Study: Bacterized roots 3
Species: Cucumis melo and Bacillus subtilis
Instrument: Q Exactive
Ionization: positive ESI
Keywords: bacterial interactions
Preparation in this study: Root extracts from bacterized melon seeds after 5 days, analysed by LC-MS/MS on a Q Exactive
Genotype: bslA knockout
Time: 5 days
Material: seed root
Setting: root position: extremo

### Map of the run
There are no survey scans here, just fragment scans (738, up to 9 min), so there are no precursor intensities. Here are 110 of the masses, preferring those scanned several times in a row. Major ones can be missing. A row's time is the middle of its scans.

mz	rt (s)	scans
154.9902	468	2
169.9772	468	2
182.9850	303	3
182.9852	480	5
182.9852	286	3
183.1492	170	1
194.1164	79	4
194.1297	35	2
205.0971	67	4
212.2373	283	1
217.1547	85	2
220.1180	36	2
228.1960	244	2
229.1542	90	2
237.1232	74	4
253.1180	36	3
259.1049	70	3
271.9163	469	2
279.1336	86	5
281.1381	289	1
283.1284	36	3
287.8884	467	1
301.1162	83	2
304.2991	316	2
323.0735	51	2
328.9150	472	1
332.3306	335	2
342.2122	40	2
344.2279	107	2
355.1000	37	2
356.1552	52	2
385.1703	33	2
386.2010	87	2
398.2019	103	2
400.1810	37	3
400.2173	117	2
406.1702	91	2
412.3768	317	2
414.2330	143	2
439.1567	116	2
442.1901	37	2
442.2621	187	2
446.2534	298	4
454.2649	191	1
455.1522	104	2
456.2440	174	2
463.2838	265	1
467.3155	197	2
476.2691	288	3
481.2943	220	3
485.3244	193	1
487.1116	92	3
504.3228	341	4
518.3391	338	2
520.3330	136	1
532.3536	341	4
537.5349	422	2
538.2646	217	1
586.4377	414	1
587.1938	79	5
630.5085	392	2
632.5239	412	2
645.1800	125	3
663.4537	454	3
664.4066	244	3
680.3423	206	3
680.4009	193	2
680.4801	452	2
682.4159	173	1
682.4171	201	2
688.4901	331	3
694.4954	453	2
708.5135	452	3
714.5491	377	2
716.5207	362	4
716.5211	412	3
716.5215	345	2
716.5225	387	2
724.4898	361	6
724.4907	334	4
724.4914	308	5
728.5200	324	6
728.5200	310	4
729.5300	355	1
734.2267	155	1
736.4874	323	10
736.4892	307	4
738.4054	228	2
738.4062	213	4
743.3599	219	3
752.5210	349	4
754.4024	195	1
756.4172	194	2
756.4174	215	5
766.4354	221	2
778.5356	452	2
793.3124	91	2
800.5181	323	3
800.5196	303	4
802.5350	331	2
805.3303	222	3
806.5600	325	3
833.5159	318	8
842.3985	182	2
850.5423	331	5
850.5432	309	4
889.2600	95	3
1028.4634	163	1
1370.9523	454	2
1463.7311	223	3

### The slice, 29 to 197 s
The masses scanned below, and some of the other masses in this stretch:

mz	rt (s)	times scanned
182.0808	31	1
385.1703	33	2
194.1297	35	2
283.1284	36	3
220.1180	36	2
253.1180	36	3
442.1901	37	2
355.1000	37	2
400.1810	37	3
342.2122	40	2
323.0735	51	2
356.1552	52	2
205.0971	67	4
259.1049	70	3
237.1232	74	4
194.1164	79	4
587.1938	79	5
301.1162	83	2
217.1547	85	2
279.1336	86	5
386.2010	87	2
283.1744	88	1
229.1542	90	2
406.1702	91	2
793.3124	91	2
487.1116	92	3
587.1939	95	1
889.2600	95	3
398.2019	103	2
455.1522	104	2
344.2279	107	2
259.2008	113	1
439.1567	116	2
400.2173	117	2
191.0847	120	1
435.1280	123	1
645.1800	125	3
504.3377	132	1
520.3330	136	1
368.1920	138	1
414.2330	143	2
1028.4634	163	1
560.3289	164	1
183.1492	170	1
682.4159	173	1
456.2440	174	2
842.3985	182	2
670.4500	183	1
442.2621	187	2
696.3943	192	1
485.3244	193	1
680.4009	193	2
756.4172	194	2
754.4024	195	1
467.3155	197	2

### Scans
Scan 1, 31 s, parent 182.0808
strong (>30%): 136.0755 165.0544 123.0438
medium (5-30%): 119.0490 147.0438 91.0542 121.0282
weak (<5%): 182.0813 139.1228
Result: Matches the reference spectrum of Tyrosine. Formula C9H11NO3, ion [M+H]+, structure NC(Cc1ccc(O)cc1)C(=O)O. Compound class: Carboxylic acids and derivatives.
Peaks:
- 91.0542 C7H7+ loss of C2H5NO3
- 119.0490 C8H7O+ loss of CH5NO2
- 123.0438 C7H7O2+ loss of C2H5NO
- 136.0755 C8H10NO+ loss of CH2O2
- 147.0438 C9H7O2+ loss of H2O + NH3
- 165.0544 C9H9O3+ loss of NH3
- 182.0813 precursor

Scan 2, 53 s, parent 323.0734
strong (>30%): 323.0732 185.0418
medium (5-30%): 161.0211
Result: Composition C13H16NaO8+; not identified further.
Peaks:
- 161.0211 C7H6NaO3+
- 185.0418 C6H10NaO5+
- 323.0732 precursor
Chance of each structure for C13H16O8 [M+Na]+:
- 0.28 Benzoic acid + 1O, O-Hex, O=C(O)c1ccccc1OC1OC(CO)C(O)C(O)C1O
- 0.13 1-(4-Hydroxybenzoyl)glucose, O=C(OC1OC(CO)C(O)C(O)C1O)c1ccc(O)cc1
- 0.09 O=C(O)c1cccc(OC2OC(CO)C(O)C(O)C2O)c1
- 0.06 glucosyl salicylate, O=C(OC1OC(CO)C(O)C(O)C1O)c1ccccc1O
- 0.44 not listed

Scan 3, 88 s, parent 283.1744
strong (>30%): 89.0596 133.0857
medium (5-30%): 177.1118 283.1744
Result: Neutral formula C12H26O7 ([M+H]+); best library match Hexaethylene glycol, SMILES OCCOCCOCCOCCOCCOCCO. Compound class: Organic oxygen compounds / Organooxygen compounds.
Peaks:
- 89.0596 C4H9O2+ (piece *CCOCCO)
- 133.0857 C6H13O3+ (piece *CCOCCOCCO)
- 177.1118 C8H17O4+ (piece *CCOCCOCCOCCO)
- 283.1744 precursor

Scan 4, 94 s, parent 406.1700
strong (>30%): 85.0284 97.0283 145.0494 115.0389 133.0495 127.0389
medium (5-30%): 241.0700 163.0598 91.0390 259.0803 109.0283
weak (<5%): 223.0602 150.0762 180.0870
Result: Likely formula C17H24O10 ([M+NH4]+, ion C17H28NO10+).
Peaks:
- 85.0284 C4H5O2+
- 91.0390 C3H7O3+
- 97.0283 C5H5O2+
- 109.0283 C6H5O2+
- 115.0389 C5H7O3+
- 127.0389 C6H7O3+
- 133.0495 C5H9O4+
- 145.0494 C6H9O4+
- 150.0762 C5H12NO4+
- 163.0598 C6H11O5+
- 180.0870 C6H14NO5+
- 223.0602 C11H11O5+
- 241.0700 C11H13O6+
- 259.0803 C11H15O7+
Chance of each structure for C17H24O10 [M+NH4]+:
- 0.43 OC1COC(OCC2OC(Oc3ccccc3)C(O)C(O)C2O)C(O)C1O
- 0.22 OCC1OC(OCC2OC(Oc3ccccc3)C(O)C(O)C2O)C(O)C1O
- 0.04 OCC1(O)COC(OCC2OC(Oc3ccccc3)C(O)C(O)C2O)C1O
- 0.31 not listed

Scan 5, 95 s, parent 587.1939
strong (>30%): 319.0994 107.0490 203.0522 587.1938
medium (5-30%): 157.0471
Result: Likely formula C24H36O15 ([M+Na]+, ion C24H36NaO15+). Class: Fatty Acyls.
Peaks:
- 107.0490 C7H7O+
- 157.0471 C5H10NaO4+
- 203.0522 C6H12NaO6+
- 319.0994 C11H20NaO9+
- 587.1938 precursor
Chance of each structure for C24H36O15 [M+Na]+:
- 0.45 CC(C)(OC1OC(CO)C(O)C(O)C1O)C(O)C(=O)OCc1ccc(OC2OC(CO)C(O)C(O)C2O)cc1
- 0.03 CC(C)(O)C(OC1OC(CO)C(O)C(O)C1O)C(=O)OCc1ccc(OC2OC(CO)C(O)C(O)C2O)cc1 (in silico)
- 0.52 not listed

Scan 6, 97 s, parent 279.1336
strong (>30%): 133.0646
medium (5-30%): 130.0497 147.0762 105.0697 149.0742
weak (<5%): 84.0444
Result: Likely formula C14H18N2O4 ([M+H]+, ion C14H19N2O4+). Class: Carboxylic acids and derivatives.
Peaks:
- 84.0444 C4H6NO+
- 105.0697 C8H9+
- 130.0497 C5H8NO3+
- 133.0646 C9H9O+
- 147.0762 C5H11N2O3+
Chance of each structure for C14H18N2O4 [M+H]+:
- 0.08 NC(=O)CCC(NCC=Cc1ccc(O)cc1)C(=O)O (in silico)
- 0.05 NC(CCC(=O)NC1CCOc2ccccc21)C(=O)O (in silico)
- 0.87 not listed

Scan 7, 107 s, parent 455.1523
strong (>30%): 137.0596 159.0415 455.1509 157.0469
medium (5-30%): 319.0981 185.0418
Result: Likely formula C19H28O11 ([M+Na]+, ion C19H28NaO11+).
Peaks:
- 137.0596 C8H9O2+
- 157.0469 C5H10NaO4+
- 159.0415 C8H8NaO2+
- 185.0418 C6H10NaO5+
- 319.0981 C11H20NaO9+
- 455.1509 precursor

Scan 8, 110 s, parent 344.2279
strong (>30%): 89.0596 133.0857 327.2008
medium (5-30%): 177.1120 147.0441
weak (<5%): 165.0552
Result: [M+NH4]+ of C14H30O8: heptaethylene glycol, OCCOCCOCCOCCOCCOCCOCCO. Class: Organooxygen compounds.
Peaks:
- 89.0596 C4H9O2+ (piece *CCOCCO)
- 133.0857 C6H13O3+ (piece *CCOCCOCCO)
- 147.0441 C9H7O2+
- 165.0552 C9H9O3+
- 177.1120 C8H17O4+ (piece *CCOCCOCCOCCO)
- 327.2008 C14H31O8+ loss of NH3
Chance of each structure for C14H30O8 [M+NH4]+:
- 0.96 heptaethylene glycol, OCCOCCOCCOCCOCCOCCOCCO
- 0.04 not listed

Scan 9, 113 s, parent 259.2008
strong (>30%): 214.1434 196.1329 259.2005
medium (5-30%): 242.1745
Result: Composition C13H27N2O3+; not identified further.
Peaks:
- 196.1329 C11H18NO2+
- 214.1434 C11H20NO3+ loss of C2H7N
- 242.1745 C13H24NO3+ loss of NH3
- 259.2005 precursor

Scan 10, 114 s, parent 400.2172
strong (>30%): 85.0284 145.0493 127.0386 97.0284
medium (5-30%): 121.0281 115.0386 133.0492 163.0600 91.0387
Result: Likely formula C16H30O10 ([M+NH4]+, ion C16H34NO10+). Class: Fatty Acyls.
Peaks:
- 85.0284 C4H5O2+
- 91.0387 C3H7O3+
- 97.0284 C5H5O2+
- 115.0386 C5H7O3+
- 121.0281 C7H5O2+
- 127.0386 C6H7O3+
- 133.0492 C5H9O4+
- 145.0493 C6H9O4+
- 163.0600 C6H11O5+
Chance of each structure for C16H30O10 [M+NH4]+:
- 0.13 CC(C)CCOC1OC(COC2OCC(O)C(O)C2O)C(O)C(O)C1O
- 0.07 CCCCCOC1OC(COC2OCC(O)C(O)C2O)C(O)C(O)C1O (in silico)
- 0.80 not listed

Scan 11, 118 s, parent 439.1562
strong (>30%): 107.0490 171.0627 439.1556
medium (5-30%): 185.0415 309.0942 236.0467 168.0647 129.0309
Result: Likely formula C19H28O10 ([M+Na]+, ion C19H28NaO10+). Class: Organooxygen compounds.
Peaks:
- 107.0490 C7H7O+
- 129.0309 C7H6NaO+
- 171.0627 C6H12NaO4+
- 185.0415 C6H10NaO5+
- 309.0942 C13H18NaO7+
- 439.1556 precursor

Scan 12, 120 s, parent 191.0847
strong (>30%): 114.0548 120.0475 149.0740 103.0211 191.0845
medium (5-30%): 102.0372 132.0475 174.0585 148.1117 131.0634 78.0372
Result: Likely formula C7H14N2O2S ([M+H]+, ion C7H15N2O2S+). Class: Carboxylic acids and derivatives.
Peaks:
- 78.0372 C2H8NS+
- 102.0372 C4H8NS+ loss of C3H7NO2
- 103.0211 C4H7OS+ loss of C3H8N2O
- 114.0548 C5H8NO2+ loss of C2H7NS
- 120.0475 C4H10NOS+ loss of C3H5NO
- 131.0634 C5H11N2S+ loss of C2H4O2
- 132.0475 C5H10NOS+ loss of C2H5NO
- 149.0740 C5H13N2OS+ loss of C2H2O
- 174.0585 C7H12NO2S+ loss of NH3
- 191.0845 precursor
Chance of each structure for C7H14N2O2S [M+H]+:
- 0.38 S-[2-(3-aminopropanoylamino)ethyl] ethanethioate, CC(=O)SCCNC(=O)CCN
- 0.04 CC(=O)NCCC(=O)SCCN (in silico)
- 0.58 not listed

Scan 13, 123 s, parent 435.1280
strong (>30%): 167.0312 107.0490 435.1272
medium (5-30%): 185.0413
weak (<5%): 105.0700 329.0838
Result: Likely formula C19H24O10 ([M+Na]+, ion C19H24NaO10+).
Peaks:
- 105.0700 C8H9+
- 107.0490 C7H7O+
- 167.0312 C6H8NaO4+
- 185.0413 C6H10NaO5+
- 329.0838 C12H18NaO9+
- 435.1272 precursor

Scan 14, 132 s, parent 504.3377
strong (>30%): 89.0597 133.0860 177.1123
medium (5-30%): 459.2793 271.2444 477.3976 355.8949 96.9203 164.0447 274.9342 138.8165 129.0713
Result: [M+NH4]+ of C22H46O11; best candidate, uncertain: CCOCCOCCOCCOCCOCCOCCOCCOCCOCCOCCO. Class: Organooxygen compounds.
Peaks:
- 89.0597 C4H9O2+
- 133.0860 C6H13O3+
- 177.1123 C8H17O4+
- 459.2793 C20H43O11+ loss of C2H7N
Chance of each structure for C22H46O11 [M+NH4]+:
- 0.62 CCOCCOCCOCCOCCOCCOCCOCCOCCOCCOCCO
- 0.03 OCCOCCOCCOCCOCCCCOCCOCCOCCOCCOCCO
- 0.35 not listed

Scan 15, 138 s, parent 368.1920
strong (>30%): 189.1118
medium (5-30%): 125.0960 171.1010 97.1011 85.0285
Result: Likely formula C15H26O9 ([M+NH4]+, ion C15H30NO9+).
Peaks:
- 85.0285 C4H5O2+
- 97.1011 C7H13+
- 125.0960 C8H13O+
- 171.1010 C9H15O3+
- 189.1118 C9H17O4+
Chance of each structure for C15H26O9 [M+NH4]+:
- 0.18 AzAG, O=C(O)CCCCCCCC(=O)OC1OC(CO)C(O)C(O)C1O
- 0.82 not listed

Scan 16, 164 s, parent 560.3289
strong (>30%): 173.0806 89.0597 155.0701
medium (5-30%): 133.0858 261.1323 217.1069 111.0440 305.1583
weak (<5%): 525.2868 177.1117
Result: Tentatively O=C(O)CCCCC(=O)OCCOCCOCCOCCOCCOCCOCCOCCOCCO or a related isomer (C24H46O13, [M+NH4]+).
Peaks:
- 89.0597 C4H9O2+
- 111.0440 C6H7O2+
- 133.0858 C6H13O3+
- 155.0701 C8H11O3+
- 173.0806 C8H13O4+
- 177.1117 C8H17O4+
- 217.1069 C10H17O5+
- 261.1323 C12H21O6+
- 305.1583 C14H25O7+
Chance of each structure for C24H46O13 [M+NH4]+:
- 0.41 O=C(O)CCCCC(=O)OCCOCCOCCOCCOCCOCCOCCOCCOCCO
- 0.59 not listed

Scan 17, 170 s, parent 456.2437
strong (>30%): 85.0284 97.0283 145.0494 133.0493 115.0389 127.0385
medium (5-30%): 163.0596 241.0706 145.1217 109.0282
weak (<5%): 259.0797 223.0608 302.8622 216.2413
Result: Likely formula C19H34O11 ([M+NH4]+, ion C19H38NO11+).
Peaks:
- 85.0284 C4H5O2+
- 97.0283 C5H5O2+
- 109.0282 C6H5O2+
- 115.0389 C5H7O3+
- 127.0385 C6H7O3+
- 133.0493 C5H9O4+
- 145.0494 C6H9O4+
- 145.1217 C8H17O2+
- 163.0596 C6H11O5+
- 223.0608 C11H11O5+
- 241.0706 C11H13O6+

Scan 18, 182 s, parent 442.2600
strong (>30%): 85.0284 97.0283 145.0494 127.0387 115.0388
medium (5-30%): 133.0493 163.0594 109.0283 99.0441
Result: Small ions: 115.0388 C5H7O3+, 99.0441 C5H7O2+, 97.0283 C5H5O2+, 85.0284 C4H5O2+. Ranked ion formulas (unconfirmed): C26H36NO5+ 0.37.

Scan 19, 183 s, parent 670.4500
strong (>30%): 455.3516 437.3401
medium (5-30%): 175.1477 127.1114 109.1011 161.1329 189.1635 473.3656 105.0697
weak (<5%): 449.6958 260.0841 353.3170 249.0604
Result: Likely formula C36H60O10 ([M+NH4]+, ion C36H64NO10+). Much of the strong signal is not assigned to this ion.

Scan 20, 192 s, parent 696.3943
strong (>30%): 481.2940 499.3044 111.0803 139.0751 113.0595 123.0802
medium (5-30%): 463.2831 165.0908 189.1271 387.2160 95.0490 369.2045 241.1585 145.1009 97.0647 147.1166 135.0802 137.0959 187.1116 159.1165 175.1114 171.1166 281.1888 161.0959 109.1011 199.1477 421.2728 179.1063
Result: Likely formula C36H54O12 ([M+NH4]+, ion C36H58NO12+). Class: Steroids and steroid derivatives.
Peaks:
- 95.0490 C6H7O+
- 97.0647 C6H9O+
- 109.1011 C8H13+
- 111.0803 C7H11O+
- 113.0595 C6H9O2+
- 123.0802 C8H11O+
- 135.0802 C9H11O+
- 137.0959 C9H13O+
- 139.0751 C8H11O2+
- 145.1009 C11H13+
- 147.1166 C11H15+
- 159.1165 C12H15+
- 161.0959 C11H13O+
- 165.0908 C10H13O2+
- 171.1166 C13H15+
- 175.1114 C12H15O+
- 179.1063 C11H15O2+
- 187.1116 C13H15O+
- 189.1271 C13H17O+
- 199.1477 C15H19+
- 241.1585 C17H21O+
- 281.1888 C20H25O+
- 369.2045 C23H29O4+
- 387.2160 C23H31O5+
- 499.3044 C30H43O6+
Chance of each structure for C36H54O12 [M+NH4]+:
- 0.12 arvenin III, CC(C)(O)C=CC(=O)C(C)(O)C1C(O)CC2(C)C3CC=C4C(CC(OC5OC(CO)C(O)C(O)C5O)C(=O)C4(C)C)C3(C)C(=O)CC12C
- 0.88 not listed

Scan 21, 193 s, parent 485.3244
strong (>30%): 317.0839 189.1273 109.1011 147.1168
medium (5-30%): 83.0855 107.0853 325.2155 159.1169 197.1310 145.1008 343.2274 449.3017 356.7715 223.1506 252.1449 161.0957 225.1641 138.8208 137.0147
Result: Likely formula C30H44O5 ([M+H]+, ion C30H45O5+).
Peaks:
- 83.0855 C6H11+
- 107.0853 C8H11+
- 109.1011 C8H13+
- 145.1008 C11H13+
- 147.1168 C11H15+
- 159.1169 C12H15+
- 161.0957 C11H13O+
- 189.1273 C13H17O+
- 225.1641 C17H21+
- 325.2155 C22H29O2+
- 343.2274 C22H31O3+

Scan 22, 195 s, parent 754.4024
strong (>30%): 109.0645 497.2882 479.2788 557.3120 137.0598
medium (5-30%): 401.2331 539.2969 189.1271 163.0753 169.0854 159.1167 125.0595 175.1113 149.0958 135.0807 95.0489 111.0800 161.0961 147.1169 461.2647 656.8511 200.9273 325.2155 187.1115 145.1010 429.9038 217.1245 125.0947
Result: Likely formula C38H56O14 ([M+NH4]+, ion C38H60NO14+).
Peaks:
- 95.0489 C6H7O+
- 109.0645 C7H9O+
- 111.0800 C7H11O+
- 125.0595 C7H9O2+
- 135.0807 C9H11O+
- 137.0598 C8H9O2+
- 145.1010 C11H13+
- 147.1169 C11H15+
- 149.0958 C10H13O+
- 159.1167 C12H15+
- 161.0961 C11H13O+
- 163.0753 C10H11O2+
- 169.0854 C9H13O3+
- 175.1113 C12H15O+
- 187.1115 C13H15O+
- 189.1271 C13H17O+
- 325.2155 C22H29O2+
- 401.2331 C24H33O5+
- 497.2882 C30H41O6+
- 557.3120 C32H45O8+

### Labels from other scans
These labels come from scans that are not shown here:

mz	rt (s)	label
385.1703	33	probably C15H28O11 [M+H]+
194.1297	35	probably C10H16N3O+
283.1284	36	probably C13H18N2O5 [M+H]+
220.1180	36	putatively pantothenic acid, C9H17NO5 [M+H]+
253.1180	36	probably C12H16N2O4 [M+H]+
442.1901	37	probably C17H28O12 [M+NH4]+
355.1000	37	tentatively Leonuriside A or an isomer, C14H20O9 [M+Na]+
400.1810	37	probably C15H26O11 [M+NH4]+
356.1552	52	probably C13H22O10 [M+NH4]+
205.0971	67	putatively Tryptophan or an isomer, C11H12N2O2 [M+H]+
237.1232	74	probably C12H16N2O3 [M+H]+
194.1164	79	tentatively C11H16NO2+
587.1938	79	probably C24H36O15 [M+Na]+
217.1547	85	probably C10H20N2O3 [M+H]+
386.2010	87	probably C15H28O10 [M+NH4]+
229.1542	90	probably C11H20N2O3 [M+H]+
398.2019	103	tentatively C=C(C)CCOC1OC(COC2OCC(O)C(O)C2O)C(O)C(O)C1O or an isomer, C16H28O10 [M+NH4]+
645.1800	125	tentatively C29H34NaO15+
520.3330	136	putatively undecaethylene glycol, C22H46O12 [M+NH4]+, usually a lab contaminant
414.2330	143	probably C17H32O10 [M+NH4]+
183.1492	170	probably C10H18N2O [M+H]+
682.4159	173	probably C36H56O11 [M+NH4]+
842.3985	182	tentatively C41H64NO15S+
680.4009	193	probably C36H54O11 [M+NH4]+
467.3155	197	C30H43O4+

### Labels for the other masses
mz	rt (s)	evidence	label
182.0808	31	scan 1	putatively Tyrosine, C9H11NO3 [M+H]+
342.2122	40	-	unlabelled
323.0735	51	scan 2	C13H16NaO8+
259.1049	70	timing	probably [M+Na]+ of the molecule that gives 237.1232 (C12H16N2O3)
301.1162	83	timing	probably [M+Na]+ of the molecule that gives 279.1336 (C14H18N2O4)
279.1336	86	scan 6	probably C14H18N2O4 [M+H]+
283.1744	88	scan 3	putatively Hexaethylene glycol, C12H26O7 [M+H]+, usually a lab contaminant
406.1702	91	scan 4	probably C17H24O10 [M+NH4]+
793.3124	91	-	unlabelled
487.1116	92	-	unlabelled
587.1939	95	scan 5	probably C24H36O15 [M+Na]+
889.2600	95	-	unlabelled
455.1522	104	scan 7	probably C19H28O11 [M+Na]+
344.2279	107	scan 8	heptaethylene glycol, C14H30O8 [M+NH4]+, usually a lab contaminant
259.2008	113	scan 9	C13H27N2O3+
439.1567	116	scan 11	probably C19H28O10 [M+Na]+
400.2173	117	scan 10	probably C16H30O10 [M+NH4]+
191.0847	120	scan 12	probably C7H14N2O2S [M+H]+
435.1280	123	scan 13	probably C19H24O10 [M+Na]+
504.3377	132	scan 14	tentatively CCOCCOCCOCCOCCOCCOCCOCCOCCOCCOCCO, C22H46O11 [M+NH4]+, usually a lab contaminant
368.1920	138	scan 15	probably C15H26O9 [M+NH4]+
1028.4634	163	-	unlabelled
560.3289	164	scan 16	tentatively O=C(O)CCCCC(=O)OCCOCCOCCOCCOCCOCCOCCOCCOCCO or an isomer, C24H46O13 [M+NH4]+, usually a lab contaminant
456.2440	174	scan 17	probably C19H34O11 [M+NH4]+
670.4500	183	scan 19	probably C36H60O10 [M+NH4]+ (the spectrum may be mixed)
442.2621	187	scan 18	unlabelled
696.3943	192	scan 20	probably C36H54O12 [M+NH4]+
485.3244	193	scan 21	probably C30H44O5 [M+H]+
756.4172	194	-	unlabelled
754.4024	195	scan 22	probably C38H56O14 [M+NH4]+

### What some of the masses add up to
- At 74 s, 2 masses probably come from one molecule, C12H16N2O3: 237.1232 [M+H]+ and 259.1049 [M+Na]+.
- At 86 s, 2 masses probably come from one molecule, C14H18N2O4: 279.1336 [M+H]+ and 301.1162 [M+Na]+.